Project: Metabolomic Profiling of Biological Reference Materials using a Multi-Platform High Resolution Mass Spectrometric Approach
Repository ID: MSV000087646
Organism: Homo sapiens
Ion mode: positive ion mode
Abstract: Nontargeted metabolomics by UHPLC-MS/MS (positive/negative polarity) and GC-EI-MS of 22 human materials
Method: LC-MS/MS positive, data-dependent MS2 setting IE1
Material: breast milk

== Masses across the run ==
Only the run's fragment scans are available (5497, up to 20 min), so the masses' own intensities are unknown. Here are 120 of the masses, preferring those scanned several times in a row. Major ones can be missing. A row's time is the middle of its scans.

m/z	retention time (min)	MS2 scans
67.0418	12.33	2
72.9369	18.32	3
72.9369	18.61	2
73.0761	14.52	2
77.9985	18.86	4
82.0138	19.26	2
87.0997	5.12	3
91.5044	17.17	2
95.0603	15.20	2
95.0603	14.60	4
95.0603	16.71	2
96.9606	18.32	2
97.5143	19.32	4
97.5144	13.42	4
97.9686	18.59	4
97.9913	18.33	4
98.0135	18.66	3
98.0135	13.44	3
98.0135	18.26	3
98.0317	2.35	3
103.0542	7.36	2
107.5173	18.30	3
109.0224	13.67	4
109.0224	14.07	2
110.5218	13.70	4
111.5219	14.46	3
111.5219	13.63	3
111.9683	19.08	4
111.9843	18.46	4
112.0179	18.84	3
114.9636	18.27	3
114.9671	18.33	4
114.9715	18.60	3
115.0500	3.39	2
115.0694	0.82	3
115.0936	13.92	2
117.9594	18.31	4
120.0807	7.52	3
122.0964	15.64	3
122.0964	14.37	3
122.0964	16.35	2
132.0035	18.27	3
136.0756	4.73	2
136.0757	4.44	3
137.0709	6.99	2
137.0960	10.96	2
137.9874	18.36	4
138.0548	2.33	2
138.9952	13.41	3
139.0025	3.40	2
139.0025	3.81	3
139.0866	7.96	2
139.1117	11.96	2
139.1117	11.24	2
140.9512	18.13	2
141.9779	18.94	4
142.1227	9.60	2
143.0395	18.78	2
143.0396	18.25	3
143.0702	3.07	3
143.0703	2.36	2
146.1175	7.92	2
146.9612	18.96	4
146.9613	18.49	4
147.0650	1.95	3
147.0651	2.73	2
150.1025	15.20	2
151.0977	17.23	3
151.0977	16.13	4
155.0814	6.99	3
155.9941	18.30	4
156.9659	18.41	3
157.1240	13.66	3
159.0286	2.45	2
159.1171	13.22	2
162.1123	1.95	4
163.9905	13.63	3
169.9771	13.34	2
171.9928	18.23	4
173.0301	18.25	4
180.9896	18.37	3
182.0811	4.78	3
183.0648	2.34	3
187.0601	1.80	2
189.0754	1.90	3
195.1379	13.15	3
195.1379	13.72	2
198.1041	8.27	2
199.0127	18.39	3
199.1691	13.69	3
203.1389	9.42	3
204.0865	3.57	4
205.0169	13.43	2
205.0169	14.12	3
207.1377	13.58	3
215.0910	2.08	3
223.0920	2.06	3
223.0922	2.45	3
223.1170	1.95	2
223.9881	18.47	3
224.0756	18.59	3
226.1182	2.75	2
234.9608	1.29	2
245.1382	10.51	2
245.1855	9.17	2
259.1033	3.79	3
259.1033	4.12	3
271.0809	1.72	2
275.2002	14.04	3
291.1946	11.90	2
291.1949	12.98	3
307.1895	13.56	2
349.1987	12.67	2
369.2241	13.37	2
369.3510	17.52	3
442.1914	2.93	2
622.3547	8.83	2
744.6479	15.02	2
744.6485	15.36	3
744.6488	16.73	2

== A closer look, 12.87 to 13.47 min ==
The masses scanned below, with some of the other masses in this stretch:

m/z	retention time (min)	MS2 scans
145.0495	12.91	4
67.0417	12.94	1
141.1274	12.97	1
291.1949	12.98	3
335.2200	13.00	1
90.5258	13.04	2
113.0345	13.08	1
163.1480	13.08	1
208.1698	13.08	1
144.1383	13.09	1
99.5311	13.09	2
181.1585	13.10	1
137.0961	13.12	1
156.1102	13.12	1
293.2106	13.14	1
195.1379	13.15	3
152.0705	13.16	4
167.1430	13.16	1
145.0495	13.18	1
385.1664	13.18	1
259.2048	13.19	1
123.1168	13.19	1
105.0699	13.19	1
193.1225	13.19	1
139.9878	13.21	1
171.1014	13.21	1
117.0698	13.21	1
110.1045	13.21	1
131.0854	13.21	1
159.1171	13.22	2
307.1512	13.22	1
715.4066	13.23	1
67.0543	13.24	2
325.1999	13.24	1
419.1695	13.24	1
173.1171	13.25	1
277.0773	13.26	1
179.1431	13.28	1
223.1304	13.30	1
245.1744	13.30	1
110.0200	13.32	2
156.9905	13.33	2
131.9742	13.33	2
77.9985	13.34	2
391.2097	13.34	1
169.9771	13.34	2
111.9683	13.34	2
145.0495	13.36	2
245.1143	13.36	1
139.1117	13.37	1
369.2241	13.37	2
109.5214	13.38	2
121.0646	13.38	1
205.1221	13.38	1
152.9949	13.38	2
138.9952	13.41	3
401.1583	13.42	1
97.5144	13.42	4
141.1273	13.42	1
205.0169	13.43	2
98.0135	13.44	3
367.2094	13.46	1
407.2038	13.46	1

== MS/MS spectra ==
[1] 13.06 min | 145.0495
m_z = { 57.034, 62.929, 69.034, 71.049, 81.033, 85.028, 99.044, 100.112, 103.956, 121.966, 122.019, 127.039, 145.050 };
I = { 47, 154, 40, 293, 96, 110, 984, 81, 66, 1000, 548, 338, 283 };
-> The ion is C6H9O4+. Confidence 0.99.
Assigned peaks: 145.050 C6H9O4+ precursor; 127.039 C6H7O3+; 99.044 C5H7O2+; 85.028 C4H5O2+; 81.033 C5H5O+; 71.049 C4H7O+; 69.034 C4H5O+; 57.034 C3H5O+

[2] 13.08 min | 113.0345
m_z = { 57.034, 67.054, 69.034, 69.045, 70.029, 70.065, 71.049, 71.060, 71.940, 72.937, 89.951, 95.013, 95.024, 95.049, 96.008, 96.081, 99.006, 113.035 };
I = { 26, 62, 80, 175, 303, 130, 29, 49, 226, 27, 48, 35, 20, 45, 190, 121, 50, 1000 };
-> [M+H]+ of C4H4N2O2; best candidate, uncertain: Uracil, O=c1cc[nH]c(=O)[nH]1.

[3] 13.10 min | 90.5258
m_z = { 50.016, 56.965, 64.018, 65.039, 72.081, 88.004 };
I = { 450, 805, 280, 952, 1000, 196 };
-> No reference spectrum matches. No formula scored well.

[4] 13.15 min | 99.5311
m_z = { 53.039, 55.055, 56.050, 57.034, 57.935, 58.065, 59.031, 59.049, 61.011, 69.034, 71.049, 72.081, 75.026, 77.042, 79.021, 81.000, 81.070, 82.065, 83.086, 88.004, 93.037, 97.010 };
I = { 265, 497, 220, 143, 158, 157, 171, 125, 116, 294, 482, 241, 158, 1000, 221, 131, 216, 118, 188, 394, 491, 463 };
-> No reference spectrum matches. No formula scored well.

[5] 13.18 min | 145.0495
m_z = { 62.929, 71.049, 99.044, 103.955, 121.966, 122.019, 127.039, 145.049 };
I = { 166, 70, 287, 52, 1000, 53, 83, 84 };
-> The ion is C6H9O4+. Much of the strong signal is not assigned to this ion.

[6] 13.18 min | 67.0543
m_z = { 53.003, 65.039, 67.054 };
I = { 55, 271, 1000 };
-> The ion is C5H7+. May be an in-source fragment.

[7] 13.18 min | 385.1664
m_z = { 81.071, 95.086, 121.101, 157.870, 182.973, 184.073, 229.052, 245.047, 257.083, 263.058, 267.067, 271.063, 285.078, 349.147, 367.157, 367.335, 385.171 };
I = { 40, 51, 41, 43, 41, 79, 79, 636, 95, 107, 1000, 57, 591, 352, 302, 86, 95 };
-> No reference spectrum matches. Candidate ion formulas, none certain: C19H29O6S+, score 0.40. Losses from the precursor: H2O to 367.157. Small ions: 95.086 C7H11+.

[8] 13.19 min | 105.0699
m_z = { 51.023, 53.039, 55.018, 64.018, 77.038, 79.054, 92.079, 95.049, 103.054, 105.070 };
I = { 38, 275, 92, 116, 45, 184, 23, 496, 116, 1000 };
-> The ion is C8H9+. May be an in-source fragment.

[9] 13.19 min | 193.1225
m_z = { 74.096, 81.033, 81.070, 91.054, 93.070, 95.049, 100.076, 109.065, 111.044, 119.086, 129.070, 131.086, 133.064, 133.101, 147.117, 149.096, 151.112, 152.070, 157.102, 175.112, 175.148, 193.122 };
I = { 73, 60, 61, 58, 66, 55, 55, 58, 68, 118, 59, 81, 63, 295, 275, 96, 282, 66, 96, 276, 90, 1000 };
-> [M+H-H2O]+ of C12H18O3; best candidate, uncertain: Jasmonic acid, CCC=CCC1C(=O)CCC1CC(=O)O. Confidence 0.56.
Ranked candidates for C12H18O3 [M+H-H2O]+: Jasmonic acid, CCC=CCC1C(=O)CCC1CC(=O)O: 0.56; something else: 0.44
Assigned peaks: 193.122 C12H17O2+ precursor; 175.112 C12H15O+; 157.102 C12H13+; 151.112 C10H15O+; 149.096 C10H13O+; 147.117 C11H15+; 133.101 C10H13+; 133.064 C9H9O+; 131.086 C10H11+; 129.070 C10H9+; 119.086 C9H11+; 111.044 C6H7O2+; 109.065 C7H9O+; 95.049 C6H7O+; 93.070 C7H9+; 91.054 C7H7+; 81.070 C6H9+; 81.033 C5H5O+

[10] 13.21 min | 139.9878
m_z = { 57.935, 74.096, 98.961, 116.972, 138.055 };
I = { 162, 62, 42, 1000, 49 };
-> Reads as inorganic or metal-containing ion. Confidence 0.80.

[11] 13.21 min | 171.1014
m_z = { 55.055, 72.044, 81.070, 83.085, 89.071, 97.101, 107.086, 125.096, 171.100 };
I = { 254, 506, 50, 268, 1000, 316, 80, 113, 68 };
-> The ion is C9H15O3+.

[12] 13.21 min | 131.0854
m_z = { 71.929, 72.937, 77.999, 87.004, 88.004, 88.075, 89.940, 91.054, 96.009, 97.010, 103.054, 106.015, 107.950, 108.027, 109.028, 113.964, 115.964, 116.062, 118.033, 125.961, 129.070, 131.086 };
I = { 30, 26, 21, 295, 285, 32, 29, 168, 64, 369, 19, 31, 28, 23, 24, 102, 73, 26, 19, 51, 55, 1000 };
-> Best ion formula, uncertain: C10H11+.

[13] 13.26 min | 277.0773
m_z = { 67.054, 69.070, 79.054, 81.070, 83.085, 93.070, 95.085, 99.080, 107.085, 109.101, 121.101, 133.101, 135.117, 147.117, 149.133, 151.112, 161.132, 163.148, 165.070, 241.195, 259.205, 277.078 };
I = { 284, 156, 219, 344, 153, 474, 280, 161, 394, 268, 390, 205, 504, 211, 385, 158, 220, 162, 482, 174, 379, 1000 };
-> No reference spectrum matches. No formula scored well. Small ions: 69.070 C5H9+, 67.054 C5H7+.

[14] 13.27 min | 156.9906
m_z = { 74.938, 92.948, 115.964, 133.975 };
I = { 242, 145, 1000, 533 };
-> Reads as inorganic or metal-containing ion. Confidence 0.80.

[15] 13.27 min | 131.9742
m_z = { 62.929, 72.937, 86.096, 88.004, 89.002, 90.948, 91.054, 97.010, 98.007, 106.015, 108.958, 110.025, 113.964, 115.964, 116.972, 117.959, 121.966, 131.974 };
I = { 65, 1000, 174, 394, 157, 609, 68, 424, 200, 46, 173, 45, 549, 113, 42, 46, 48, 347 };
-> Probably not a sample metabolite as such: iron adduct ion, FeC2H6NO2+. Confidence 0.97.

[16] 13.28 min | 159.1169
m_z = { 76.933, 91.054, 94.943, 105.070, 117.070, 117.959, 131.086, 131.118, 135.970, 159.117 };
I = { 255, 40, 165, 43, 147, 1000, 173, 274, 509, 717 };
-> The ion is C12H15+. This scan alone may not settle the call. Much of the strong signal is not assigned to this ion.

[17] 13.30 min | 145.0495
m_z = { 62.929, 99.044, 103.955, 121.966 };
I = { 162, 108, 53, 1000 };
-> The ion is C6H9O4+. This scan alone may not settle the call. Much of the strong signal is not assigned to this ion.

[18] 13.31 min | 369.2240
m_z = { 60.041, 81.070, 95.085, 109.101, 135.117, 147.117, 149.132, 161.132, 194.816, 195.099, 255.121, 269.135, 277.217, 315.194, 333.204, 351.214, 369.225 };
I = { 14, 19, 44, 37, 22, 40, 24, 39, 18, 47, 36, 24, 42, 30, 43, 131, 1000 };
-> Tentatively the lipid FA 18:1;O4 (C18H34O6, [M+Na]+). Confidence 0.58.
Assigned peaks: 369.225 C18H34NaO6+ precursor; 351.214 C18H32NaO5+; 277.217 C18H29O2+; 255.121 C11H20NaO5+; 195.099 C9H16NaO3+; 161.132 C12H17+; 149.132 C11H17+; 147.117 C11H15+; 135.117 C10H15+; 109.101 C8H13+; 95.085 C7H11+; 81.070 C6H9+

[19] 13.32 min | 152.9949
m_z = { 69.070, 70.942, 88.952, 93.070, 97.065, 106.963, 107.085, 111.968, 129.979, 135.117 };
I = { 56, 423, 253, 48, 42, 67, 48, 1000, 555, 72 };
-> Reads as inorganic or metal-containing ion. This scan alone may not settle the call. Confidence 0.78.

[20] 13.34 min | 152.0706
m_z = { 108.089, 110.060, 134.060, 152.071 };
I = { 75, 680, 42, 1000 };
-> [M+H]+ of C8H9NO2; best candidate, uncertain: Acetaminophen, CC(=O)Nc1ccc(O)cc1. Confidence 0.57.
Ranked candidates for C8H9NO2 [M+H]+: Acetaminophen, CC(=O)Nc1ccc(O)cc1: 0.57; 3-Acetamidophenol, CC(=O)Nc1cccc(O)c1: 0.12; something else: 0.31
Assigned peaks: 152.071 C8H10NO2+ precursor; 134.060 C8H8NO+; 110.060 C6H8NO+

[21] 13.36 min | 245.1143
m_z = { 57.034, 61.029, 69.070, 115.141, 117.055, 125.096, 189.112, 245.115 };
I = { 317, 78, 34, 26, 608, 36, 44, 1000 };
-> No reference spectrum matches. Candidate ion formulas, none certain: C10H22KO4+, score 0.12. Small ions: 125.096 C8H13O+, 117.055 C5H9O3+, 69.070 C5H9+, 61.029 C2H5O2+, 57.034 C3H5O+.

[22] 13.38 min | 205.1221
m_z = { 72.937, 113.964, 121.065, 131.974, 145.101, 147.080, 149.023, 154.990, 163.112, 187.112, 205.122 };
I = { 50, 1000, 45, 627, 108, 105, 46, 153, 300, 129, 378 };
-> The ion is C13H17O2+. Much of the strong signal is not assigned to this ion.

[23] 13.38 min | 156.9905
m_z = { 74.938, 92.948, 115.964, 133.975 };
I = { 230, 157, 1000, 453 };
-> Reads as inorganic or metal-containing ion. Confidence 0.80.

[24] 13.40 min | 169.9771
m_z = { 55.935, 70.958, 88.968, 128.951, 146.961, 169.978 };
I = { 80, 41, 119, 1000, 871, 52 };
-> Reads as inorganic or metal-containing ion. Confidence 0.80.

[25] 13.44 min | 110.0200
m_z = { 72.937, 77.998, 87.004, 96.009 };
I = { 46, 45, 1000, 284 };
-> Reads as inorganic or metal-containing ion. Confidence 0.92.

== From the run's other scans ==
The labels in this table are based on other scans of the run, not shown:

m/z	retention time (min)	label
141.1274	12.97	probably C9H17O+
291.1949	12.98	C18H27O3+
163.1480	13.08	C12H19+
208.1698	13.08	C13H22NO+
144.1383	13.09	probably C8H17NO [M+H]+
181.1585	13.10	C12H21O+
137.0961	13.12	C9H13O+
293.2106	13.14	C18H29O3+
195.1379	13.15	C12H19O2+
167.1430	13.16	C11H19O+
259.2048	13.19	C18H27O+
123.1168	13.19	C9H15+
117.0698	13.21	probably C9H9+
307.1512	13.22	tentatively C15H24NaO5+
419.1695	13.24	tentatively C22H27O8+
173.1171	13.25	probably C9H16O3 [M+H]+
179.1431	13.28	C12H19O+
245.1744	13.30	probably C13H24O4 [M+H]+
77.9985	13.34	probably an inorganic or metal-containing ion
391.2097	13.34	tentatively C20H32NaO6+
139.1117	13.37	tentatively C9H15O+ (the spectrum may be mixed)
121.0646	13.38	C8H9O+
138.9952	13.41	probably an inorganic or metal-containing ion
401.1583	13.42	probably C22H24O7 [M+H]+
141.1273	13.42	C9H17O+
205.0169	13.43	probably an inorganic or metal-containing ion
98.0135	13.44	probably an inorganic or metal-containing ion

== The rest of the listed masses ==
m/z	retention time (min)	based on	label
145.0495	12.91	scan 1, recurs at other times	C6H9O4+ (perhaps background, or a peak's tail)
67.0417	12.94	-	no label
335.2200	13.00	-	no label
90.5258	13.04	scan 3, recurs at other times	no label (perhaps background, or a peak's tail)
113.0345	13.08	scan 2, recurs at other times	tentatively Uracil, C4H4N2O2 [M+H]+ (perhaps background, or a peak's tail)
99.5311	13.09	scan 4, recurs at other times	no label (perhaps background, or a peak's tail)
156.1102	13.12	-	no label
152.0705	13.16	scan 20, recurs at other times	tentatively Acetaminophen, C8H9NO2 [M+H]+ (perhaps background, or a peak's tail)
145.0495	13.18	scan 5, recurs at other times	probably C6H9O4+ (the spectrum may be mixed) (perhaps background, or a peak's tail)
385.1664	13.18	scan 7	no label
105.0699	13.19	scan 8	probably C8H9+
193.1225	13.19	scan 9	tentatively Jasmonic acid, C12H18O3 [M+H-H2O]+
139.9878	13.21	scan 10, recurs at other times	probably an inorganic or metal-containing ion (perhaps background, or a peak's tail)
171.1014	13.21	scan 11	probably C9H15O3+
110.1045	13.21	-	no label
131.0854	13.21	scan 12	tentatively C10H11+
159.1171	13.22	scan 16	probably C12H15+ (the spectrum may be mixed)
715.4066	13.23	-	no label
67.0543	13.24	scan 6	probably C5H7+
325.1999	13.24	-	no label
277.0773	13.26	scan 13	no label
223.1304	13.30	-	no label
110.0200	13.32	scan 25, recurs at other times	probably an inorganic or metal-containing ion (perhaps background, or a peak's tail)
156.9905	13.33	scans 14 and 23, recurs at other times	probably an inorganic or metal-containing ion (perhaps background, or a peak's tail)
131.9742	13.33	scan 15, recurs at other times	probably an iron adduct ion (perhaps background, or a peak's tail)
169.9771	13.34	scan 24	probably an inorganic or metal-containing ion
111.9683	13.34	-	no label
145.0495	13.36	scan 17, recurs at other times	probably C6H9O4+ (the spectrum may be mixed) (perhaps background, or a peak's tail)
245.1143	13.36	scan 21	no label
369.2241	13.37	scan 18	tentatively FA 18:1;O4, C18H34O6 [M+Na]+
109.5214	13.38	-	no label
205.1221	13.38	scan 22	probably C13H17O2+ (the spectrum may be mixed)
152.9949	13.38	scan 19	probably an inorganic or metal-containing ion
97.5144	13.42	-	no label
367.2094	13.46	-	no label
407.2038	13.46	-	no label